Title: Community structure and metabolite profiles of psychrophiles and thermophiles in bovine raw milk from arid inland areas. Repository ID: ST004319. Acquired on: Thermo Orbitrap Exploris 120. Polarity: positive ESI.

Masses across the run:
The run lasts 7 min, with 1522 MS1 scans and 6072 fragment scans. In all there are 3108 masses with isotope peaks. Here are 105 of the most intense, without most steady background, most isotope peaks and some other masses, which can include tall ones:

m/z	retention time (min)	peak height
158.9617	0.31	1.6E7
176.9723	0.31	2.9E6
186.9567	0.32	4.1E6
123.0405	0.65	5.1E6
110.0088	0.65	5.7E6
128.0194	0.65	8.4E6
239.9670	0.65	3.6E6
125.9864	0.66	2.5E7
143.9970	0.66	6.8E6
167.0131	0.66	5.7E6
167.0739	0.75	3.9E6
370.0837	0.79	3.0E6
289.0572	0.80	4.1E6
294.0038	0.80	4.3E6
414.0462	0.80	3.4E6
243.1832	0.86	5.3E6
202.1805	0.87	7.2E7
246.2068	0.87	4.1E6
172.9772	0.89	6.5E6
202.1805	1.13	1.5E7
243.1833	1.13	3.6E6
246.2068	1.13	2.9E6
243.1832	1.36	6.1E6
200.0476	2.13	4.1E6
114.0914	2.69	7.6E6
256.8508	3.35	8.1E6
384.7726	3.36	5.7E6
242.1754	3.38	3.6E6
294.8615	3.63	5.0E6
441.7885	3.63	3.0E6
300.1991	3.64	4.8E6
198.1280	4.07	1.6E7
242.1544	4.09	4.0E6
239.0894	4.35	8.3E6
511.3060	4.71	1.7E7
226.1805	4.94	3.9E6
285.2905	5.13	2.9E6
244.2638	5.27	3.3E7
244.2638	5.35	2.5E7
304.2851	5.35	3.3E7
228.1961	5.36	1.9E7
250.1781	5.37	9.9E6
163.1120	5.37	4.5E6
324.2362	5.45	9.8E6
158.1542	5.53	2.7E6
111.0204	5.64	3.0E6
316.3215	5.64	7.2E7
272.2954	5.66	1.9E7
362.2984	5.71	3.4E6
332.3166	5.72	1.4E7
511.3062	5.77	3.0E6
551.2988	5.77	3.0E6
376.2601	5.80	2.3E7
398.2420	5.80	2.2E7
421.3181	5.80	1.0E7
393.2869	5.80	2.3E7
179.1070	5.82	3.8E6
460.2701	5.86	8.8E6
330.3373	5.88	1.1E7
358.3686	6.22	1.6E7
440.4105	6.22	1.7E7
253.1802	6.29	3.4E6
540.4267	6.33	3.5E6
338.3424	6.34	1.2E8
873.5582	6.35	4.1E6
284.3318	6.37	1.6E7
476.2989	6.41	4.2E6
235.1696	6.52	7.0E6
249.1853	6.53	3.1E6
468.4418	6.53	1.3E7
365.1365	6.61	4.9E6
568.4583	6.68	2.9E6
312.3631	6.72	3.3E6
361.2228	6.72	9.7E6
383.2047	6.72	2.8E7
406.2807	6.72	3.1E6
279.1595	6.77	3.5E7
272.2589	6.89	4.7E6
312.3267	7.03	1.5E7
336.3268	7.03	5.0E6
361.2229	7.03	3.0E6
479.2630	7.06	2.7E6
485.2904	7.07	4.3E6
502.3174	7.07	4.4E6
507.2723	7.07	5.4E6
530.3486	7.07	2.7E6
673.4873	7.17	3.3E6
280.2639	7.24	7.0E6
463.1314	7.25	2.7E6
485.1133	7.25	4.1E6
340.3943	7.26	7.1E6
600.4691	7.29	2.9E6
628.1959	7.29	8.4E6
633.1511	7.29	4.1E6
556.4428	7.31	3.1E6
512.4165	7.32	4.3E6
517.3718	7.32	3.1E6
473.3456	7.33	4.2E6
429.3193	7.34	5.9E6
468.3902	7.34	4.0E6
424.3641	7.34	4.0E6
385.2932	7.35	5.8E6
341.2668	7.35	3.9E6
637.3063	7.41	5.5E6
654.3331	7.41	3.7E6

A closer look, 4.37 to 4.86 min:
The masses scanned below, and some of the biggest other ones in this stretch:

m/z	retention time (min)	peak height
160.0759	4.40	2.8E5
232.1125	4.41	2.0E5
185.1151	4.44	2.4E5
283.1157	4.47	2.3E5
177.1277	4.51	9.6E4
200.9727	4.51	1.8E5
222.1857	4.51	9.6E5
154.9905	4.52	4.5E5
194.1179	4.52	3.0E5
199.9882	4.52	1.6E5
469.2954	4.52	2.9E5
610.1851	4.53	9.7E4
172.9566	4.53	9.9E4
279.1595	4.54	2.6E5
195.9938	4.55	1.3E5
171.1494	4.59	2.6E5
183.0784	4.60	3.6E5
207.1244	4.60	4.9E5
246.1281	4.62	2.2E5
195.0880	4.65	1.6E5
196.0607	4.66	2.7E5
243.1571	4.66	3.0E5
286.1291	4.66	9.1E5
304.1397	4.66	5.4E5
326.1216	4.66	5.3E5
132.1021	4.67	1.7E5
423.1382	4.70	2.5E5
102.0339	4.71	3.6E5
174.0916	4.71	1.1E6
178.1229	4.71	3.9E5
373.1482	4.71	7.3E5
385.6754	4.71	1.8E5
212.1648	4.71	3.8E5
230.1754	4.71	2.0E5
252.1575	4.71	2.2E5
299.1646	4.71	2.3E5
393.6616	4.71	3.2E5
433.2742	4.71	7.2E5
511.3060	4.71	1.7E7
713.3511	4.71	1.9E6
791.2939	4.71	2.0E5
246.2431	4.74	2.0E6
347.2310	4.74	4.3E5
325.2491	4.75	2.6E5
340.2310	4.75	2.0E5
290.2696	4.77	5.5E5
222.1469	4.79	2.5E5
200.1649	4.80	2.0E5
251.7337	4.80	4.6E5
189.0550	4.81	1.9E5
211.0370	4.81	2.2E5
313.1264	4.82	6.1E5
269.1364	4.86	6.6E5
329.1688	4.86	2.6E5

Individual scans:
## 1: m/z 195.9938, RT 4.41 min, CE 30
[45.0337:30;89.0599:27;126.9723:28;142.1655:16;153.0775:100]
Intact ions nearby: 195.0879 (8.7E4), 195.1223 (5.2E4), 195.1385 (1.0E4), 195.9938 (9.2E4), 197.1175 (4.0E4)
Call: No confident formula. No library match.

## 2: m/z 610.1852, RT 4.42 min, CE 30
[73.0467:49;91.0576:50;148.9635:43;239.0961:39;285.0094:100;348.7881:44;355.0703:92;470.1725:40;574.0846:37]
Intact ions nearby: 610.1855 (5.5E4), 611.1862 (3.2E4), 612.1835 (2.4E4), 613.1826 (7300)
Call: Reads as siloxane background ion. Confidence 0.95.

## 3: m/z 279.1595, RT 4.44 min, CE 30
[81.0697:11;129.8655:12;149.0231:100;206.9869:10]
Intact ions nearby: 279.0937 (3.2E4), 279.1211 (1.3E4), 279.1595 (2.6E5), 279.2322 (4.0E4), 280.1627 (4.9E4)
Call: Likely formula C16H22O4 ([M+H]+, ion C16H23O4+). Confidence 0.89. Likely class: Benzene and substituted derivatives.
Peak formulas, by exact mass:
m/z 149.0231 C8H5O3+ (C8H18O lost)
m/z 81.0697 C6H9+ (C10H14O4 lost)

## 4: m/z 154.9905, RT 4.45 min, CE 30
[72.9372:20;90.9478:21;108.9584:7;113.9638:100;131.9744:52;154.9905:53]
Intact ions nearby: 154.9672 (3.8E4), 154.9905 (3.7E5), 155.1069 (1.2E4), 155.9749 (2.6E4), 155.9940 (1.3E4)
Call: Reads as inorganic or metal-containing ion. Confidence 0.80.

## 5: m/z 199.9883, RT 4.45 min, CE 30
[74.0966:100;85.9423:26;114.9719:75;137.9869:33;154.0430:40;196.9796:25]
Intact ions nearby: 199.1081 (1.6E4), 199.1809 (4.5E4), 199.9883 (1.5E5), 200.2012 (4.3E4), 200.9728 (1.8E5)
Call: Probably not a sample metabolite as such: iron adduct ion, FeC5H8N2O3+. This scan alone may not settle the call. Confidence 0.93.

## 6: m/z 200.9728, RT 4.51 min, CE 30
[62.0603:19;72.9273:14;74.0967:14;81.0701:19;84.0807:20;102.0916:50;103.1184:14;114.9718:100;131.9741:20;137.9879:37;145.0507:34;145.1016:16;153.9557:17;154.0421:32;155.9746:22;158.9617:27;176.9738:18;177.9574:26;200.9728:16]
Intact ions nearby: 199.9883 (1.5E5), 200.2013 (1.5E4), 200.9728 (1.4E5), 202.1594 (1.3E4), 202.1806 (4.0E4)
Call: Mass differences fit C2H2O to 158.9617, C3H2O3 to 114.9718. No confident formula. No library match.

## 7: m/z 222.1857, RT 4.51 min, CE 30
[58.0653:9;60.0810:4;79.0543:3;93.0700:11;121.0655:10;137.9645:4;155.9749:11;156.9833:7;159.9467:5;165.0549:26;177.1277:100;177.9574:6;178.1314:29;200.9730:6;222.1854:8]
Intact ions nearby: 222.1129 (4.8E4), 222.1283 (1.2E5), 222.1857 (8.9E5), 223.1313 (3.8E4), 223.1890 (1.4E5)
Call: Composition C14H24NO+; not identified further. Confidence 0.93.
Peak formulas, by exact mass:
m/z 222.1854 C14H24NO+ precursor
m/z 177.1277 C12H17O+ (C2H7N lost)
m/z 121.0655 C8H9O+ (C6H15N lost)
m/z 93.0700 C7H9+ (C7H15NO lost)
m/z 58.0653 C3H8N+ (C11H16O lost)

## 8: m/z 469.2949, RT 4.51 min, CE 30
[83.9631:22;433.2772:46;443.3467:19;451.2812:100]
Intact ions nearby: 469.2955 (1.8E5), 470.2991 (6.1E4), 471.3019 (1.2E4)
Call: Tentative composition C29H41O5+. This scan alone may not settle the call.

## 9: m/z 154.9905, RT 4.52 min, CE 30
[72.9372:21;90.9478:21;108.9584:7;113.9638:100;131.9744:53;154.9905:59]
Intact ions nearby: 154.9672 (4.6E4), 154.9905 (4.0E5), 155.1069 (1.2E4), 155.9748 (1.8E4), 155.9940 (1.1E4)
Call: Reads as inorganic or metal-containing ion. Confidence 0.80.

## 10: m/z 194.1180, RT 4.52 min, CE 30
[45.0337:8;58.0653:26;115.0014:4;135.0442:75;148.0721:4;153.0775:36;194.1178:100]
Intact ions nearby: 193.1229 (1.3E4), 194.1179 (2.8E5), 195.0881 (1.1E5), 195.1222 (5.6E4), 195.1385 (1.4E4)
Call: [M]+ of C11H16NO2; best candidate, uncertain: (4-carboxyphenyl)methyl-trimethylazanium, C[N+](C)(C)Cc1ccc(C(=O)O)cc1. Confidence 0.54.
Peak formulas, by exact mass:
m/z 194.1178 C11H16NO2+ precursor
m/z 135.0442 C8H7O2+ (C3H9N lost)
m/z 58.0653 C3H8N+ (C8H8O2 lost)
m/z 45.0337 C2H5O+ (C9H11NO lost)
Ranked candidates for C11H16NO2 [M]+:
(4-carboxyphenyl)methyl-trimethylazanium, C[N+](C)(C)Cc1ccc(C(=O)O)cc1, p=54%
(3-carboxyphenyl)methyl-trimethylazanium, C[N+](C)(C)Cc1cccc(C(=O)O)c1, p=6%
none of these, p=40%

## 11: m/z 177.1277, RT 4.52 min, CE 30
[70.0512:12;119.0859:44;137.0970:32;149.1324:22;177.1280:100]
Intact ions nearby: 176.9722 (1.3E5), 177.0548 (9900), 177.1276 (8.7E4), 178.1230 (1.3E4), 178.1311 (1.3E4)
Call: Appears at about the same time as scan 7, which has this ion among its fragments, so it may be a piece formed before the scan. From this scan alone: Composition C12H17O+; not identified further. Confidence 0.99.
Peak formulas, by exact mass:
m/z 177.1280 C12H17O+ precursor
m/z 149.1324 C11H17+ (CO lost)
m/z 137.0970 C9H13O+ (C3H4 lost)
m/z 119.0859 C9H11+ (C3H6O lost)

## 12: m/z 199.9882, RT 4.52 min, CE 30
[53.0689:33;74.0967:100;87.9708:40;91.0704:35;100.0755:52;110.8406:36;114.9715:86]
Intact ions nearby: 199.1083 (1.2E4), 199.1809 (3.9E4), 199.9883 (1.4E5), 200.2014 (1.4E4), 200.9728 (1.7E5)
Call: Probably not a sample metabolite as such: iron adduct ion, FeC5H8N2O3+. This scan alone may not settle the call. Confidence 0.93.

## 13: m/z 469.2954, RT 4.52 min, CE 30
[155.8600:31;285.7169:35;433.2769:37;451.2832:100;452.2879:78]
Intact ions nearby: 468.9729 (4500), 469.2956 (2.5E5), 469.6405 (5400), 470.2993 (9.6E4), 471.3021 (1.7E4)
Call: Tentative composition C29H41O5+.

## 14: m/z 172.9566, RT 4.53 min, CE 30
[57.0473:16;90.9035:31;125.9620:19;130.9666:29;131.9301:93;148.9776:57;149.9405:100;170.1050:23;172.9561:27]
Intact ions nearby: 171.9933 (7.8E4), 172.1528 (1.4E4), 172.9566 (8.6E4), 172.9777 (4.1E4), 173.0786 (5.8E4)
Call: Reads as inorganic or metal-containing ion. Confidence 0.80. The spectrum may be mixed.

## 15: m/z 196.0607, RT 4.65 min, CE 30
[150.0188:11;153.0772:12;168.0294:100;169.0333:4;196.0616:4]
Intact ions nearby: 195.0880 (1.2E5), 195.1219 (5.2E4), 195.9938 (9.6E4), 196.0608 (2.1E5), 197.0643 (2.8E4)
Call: Likely formula C9H9NO4 ([M+H]+, ion C9H10NO4+). Confidence 0.90.
Peak formulas, by exact mass:
m/z 196.0616 C9H10NO4+ precursor
m/z 168.0294 C7H6NO4+ (C2H4 lost)
m/z 150.0188 C7H4NO3+ (C2H6O lost)
Ranked candidates for C9H9NO4 [M+H]+:
ethyl 3-nitrobenzoate, CCOC(=O)c1cccc([N+](=O)[O-])c1, p=8%
ethyl 4-nitrobenzoate, CCOC(=O)c1ccc([N+](=O)[O-])cc1, p=5%
none of these, p=87%

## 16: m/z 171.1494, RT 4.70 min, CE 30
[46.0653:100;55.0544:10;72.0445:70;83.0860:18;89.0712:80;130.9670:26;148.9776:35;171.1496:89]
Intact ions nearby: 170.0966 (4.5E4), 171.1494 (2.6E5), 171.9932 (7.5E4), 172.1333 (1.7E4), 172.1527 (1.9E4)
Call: Best structure, with high confidence: 3-Cyclohexyl-1,1-dimethylurea, CN(C)C(=O)NC1CCCCC1 (C9H18N2O, [M+H]+). Confidence 0.90. Likely class: Organic carbonic acids and derivatives.
Peak formulas, by exact mass:
m/z 171.1496 C9H19N2O+ precursor
m/z 89.0712 C3H9N2O+ (C6H10 lost)
m/z 83.0860 C6H11+ (piece *C1CCCCC1)
m/z 72.0445 C3H6NO+ (C6H13N lost)
m/z 55.0544 C4H7+ (C5H12N2O lost)
m/z 46.0653 C2H8N+ (C7H11NO lost)
Ranked candidates for C9H18N2O [M+H]+:
3-Cyclohexyl-1,1-dimethylurea, CN(C)C(=O)NC1CCCCC1, p=90%
none of these, p=10%

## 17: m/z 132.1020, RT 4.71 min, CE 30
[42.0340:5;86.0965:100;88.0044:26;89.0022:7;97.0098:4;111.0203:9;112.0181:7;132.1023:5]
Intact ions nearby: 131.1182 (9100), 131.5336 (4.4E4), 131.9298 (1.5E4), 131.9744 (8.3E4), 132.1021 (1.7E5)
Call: Likely formula C6H13NO2 ([M+H]+, ion C6H14NO2+). Confidence 0.98. Likely class: Carboxylic acids and derivatives.
Peak formulas, by exact mass:
m/z 132.1023 C6H14NO2+ precursor
m/z 86.0965 C5H12N+ (CH2O2 lost)
m/z 42.0340 C2H4N+ (C4H10O2 lost)
Ranked candidates for C6H13NO2 [M+H]+:
Leucine, CC(C)CC(N)C(=O)O, p=13%
Isoleucine, CCC(C)C(N)C(=O)O, p=6%
Norleucine, CCCCC(N)C(=O)O, p=4%
none of these, p=77%

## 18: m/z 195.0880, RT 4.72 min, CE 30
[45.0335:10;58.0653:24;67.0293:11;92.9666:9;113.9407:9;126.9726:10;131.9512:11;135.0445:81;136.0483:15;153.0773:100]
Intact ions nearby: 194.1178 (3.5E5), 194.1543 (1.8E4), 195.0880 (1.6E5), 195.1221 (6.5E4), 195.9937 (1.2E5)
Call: Composition C8H11N4O2+; not identified further. Confidence 0.93.
Peak formulas, by exact mass:
m/z 153.0773 C6H9N4O+ (C2H2O lost)
m/z 67.0293 C3H3N2+ (C5H8N2O2 lost)
m/z 58.0653 C3H8N+ (C5H3N3O2 lost)
m/z 45.0335 C2H5O+ (C6H6N4O lost)

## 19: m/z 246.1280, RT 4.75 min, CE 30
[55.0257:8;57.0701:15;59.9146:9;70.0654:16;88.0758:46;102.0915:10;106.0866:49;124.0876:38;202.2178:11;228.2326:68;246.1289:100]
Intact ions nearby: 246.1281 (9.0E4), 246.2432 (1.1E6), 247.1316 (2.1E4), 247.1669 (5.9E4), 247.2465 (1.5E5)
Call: Small ions: 106.0866 C4H12NO2+, 102.0915 C5H12NO+, 88.0758 C4H10NO+, 70.0654 C4H8N+, 57.0701 C4H9+. No confident formula. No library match. The spectrum may be mixed.

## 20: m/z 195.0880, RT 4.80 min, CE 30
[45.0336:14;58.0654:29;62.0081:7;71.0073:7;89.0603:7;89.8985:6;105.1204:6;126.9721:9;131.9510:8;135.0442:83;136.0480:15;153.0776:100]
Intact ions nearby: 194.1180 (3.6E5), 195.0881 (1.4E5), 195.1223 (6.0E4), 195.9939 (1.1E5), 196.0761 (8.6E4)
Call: Composition C8H11N4O2+; not identified further. Confidence 0.93.
Peak formulas, by exact mass:
m/z 153.0776 C6H9N4O+ (C2H2O lost)
m/z 58.0654 C3H8N+ (C5H3N3O2 lost)
m/z 45.0336 C2H5O+ (C6H6N4O lost)

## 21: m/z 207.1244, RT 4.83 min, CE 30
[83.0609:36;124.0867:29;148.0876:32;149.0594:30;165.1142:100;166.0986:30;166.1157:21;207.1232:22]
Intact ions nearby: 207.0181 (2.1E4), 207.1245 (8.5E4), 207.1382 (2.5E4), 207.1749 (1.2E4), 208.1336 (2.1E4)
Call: Composition C10H15N4O+; not identified further. Confidence 1.00.
Peak formulas, by exact mass:
m/z 207.1232 C10H15N4O+ precursor
m/z 166.0986 C8H12N3O+ (C2H3N lost)
m/z 165.1142 C8H13N4+ (C2H2O lost)
m/z 149.0594 C7H7N3O+•
m/z 148.0876 C8H10N3+ (C2H5NO lost)
m/z 124.0867 C6H10N3+ (C4H5NO lost)
m/z 83.0609 C4H7N2+ (C6H8N2O lost)

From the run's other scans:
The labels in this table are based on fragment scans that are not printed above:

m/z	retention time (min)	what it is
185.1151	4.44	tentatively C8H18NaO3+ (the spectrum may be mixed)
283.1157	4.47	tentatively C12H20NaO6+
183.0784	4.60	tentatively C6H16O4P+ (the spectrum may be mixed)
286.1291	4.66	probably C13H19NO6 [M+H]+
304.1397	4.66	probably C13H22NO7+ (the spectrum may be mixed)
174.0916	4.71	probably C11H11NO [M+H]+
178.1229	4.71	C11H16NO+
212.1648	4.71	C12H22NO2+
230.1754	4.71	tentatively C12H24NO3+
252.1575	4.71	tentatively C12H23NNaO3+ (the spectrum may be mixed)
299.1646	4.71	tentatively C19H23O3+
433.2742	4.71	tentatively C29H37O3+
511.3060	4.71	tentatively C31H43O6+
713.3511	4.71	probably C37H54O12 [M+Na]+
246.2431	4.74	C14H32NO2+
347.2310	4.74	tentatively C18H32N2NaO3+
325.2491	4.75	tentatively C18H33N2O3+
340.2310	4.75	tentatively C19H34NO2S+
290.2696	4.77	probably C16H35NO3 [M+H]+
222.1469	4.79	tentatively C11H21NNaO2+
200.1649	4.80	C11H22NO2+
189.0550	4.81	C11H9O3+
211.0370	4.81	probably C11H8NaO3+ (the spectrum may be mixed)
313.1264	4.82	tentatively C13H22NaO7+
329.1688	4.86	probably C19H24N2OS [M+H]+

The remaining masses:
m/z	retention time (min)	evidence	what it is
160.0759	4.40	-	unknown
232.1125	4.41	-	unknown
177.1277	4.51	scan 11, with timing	C12H17O+, probably an in-source fragment of the molecule that gives 222.1857 (C14H24NO+)
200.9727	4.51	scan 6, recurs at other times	unknown (perhaps background, or a peak's tail)
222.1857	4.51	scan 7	C14H24NO+
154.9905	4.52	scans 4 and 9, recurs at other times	probably an inorganic or metal-containing ion (perhaps background, or a peak's tail)
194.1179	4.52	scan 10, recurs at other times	tentatively (4-carboxyphenyl)methyl-trimethylazanium, C11H16NO2 [M]+, usually a lab contaminant (perhaps background, or a peak's tail)
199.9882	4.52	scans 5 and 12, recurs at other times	probably an iron adduct ion (perhaps background, or a peak's tail)
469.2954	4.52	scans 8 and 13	tentatively C29H41O5+
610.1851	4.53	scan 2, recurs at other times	probably a siloxane background ion (perhaps background, or a peak's tail)
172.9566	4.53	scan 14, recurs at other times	probably an inorganic or metal-containing ion (perhaps background, or a peak's tail)
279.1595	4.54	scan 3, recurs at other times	probably C16H22O4 [M+H]+ (perhaps background, or a peak's tail)
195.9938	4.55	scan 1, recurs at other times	unknown (perhaps background, or a peak's tail)
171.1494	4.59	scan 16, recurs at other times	3-Cyclohexyl-1,1-dimethylurea, C9H18N2O [M+H]+ (perhaps background, or a peak's tail)
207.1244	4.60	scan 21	C10H15N4O+
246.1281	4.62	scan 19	unknown
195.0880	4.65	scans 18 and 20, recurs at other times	C8H11N4O2+ (perhaps background, or a peak's tail)
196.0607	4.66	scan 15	probably C9H9NO4 [M+H]+
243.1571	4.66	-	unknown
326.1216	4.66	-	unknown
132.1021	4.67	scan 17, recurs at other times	probably C6H13NO2 [M+H]+ (perhaps background, or a peak's tail)
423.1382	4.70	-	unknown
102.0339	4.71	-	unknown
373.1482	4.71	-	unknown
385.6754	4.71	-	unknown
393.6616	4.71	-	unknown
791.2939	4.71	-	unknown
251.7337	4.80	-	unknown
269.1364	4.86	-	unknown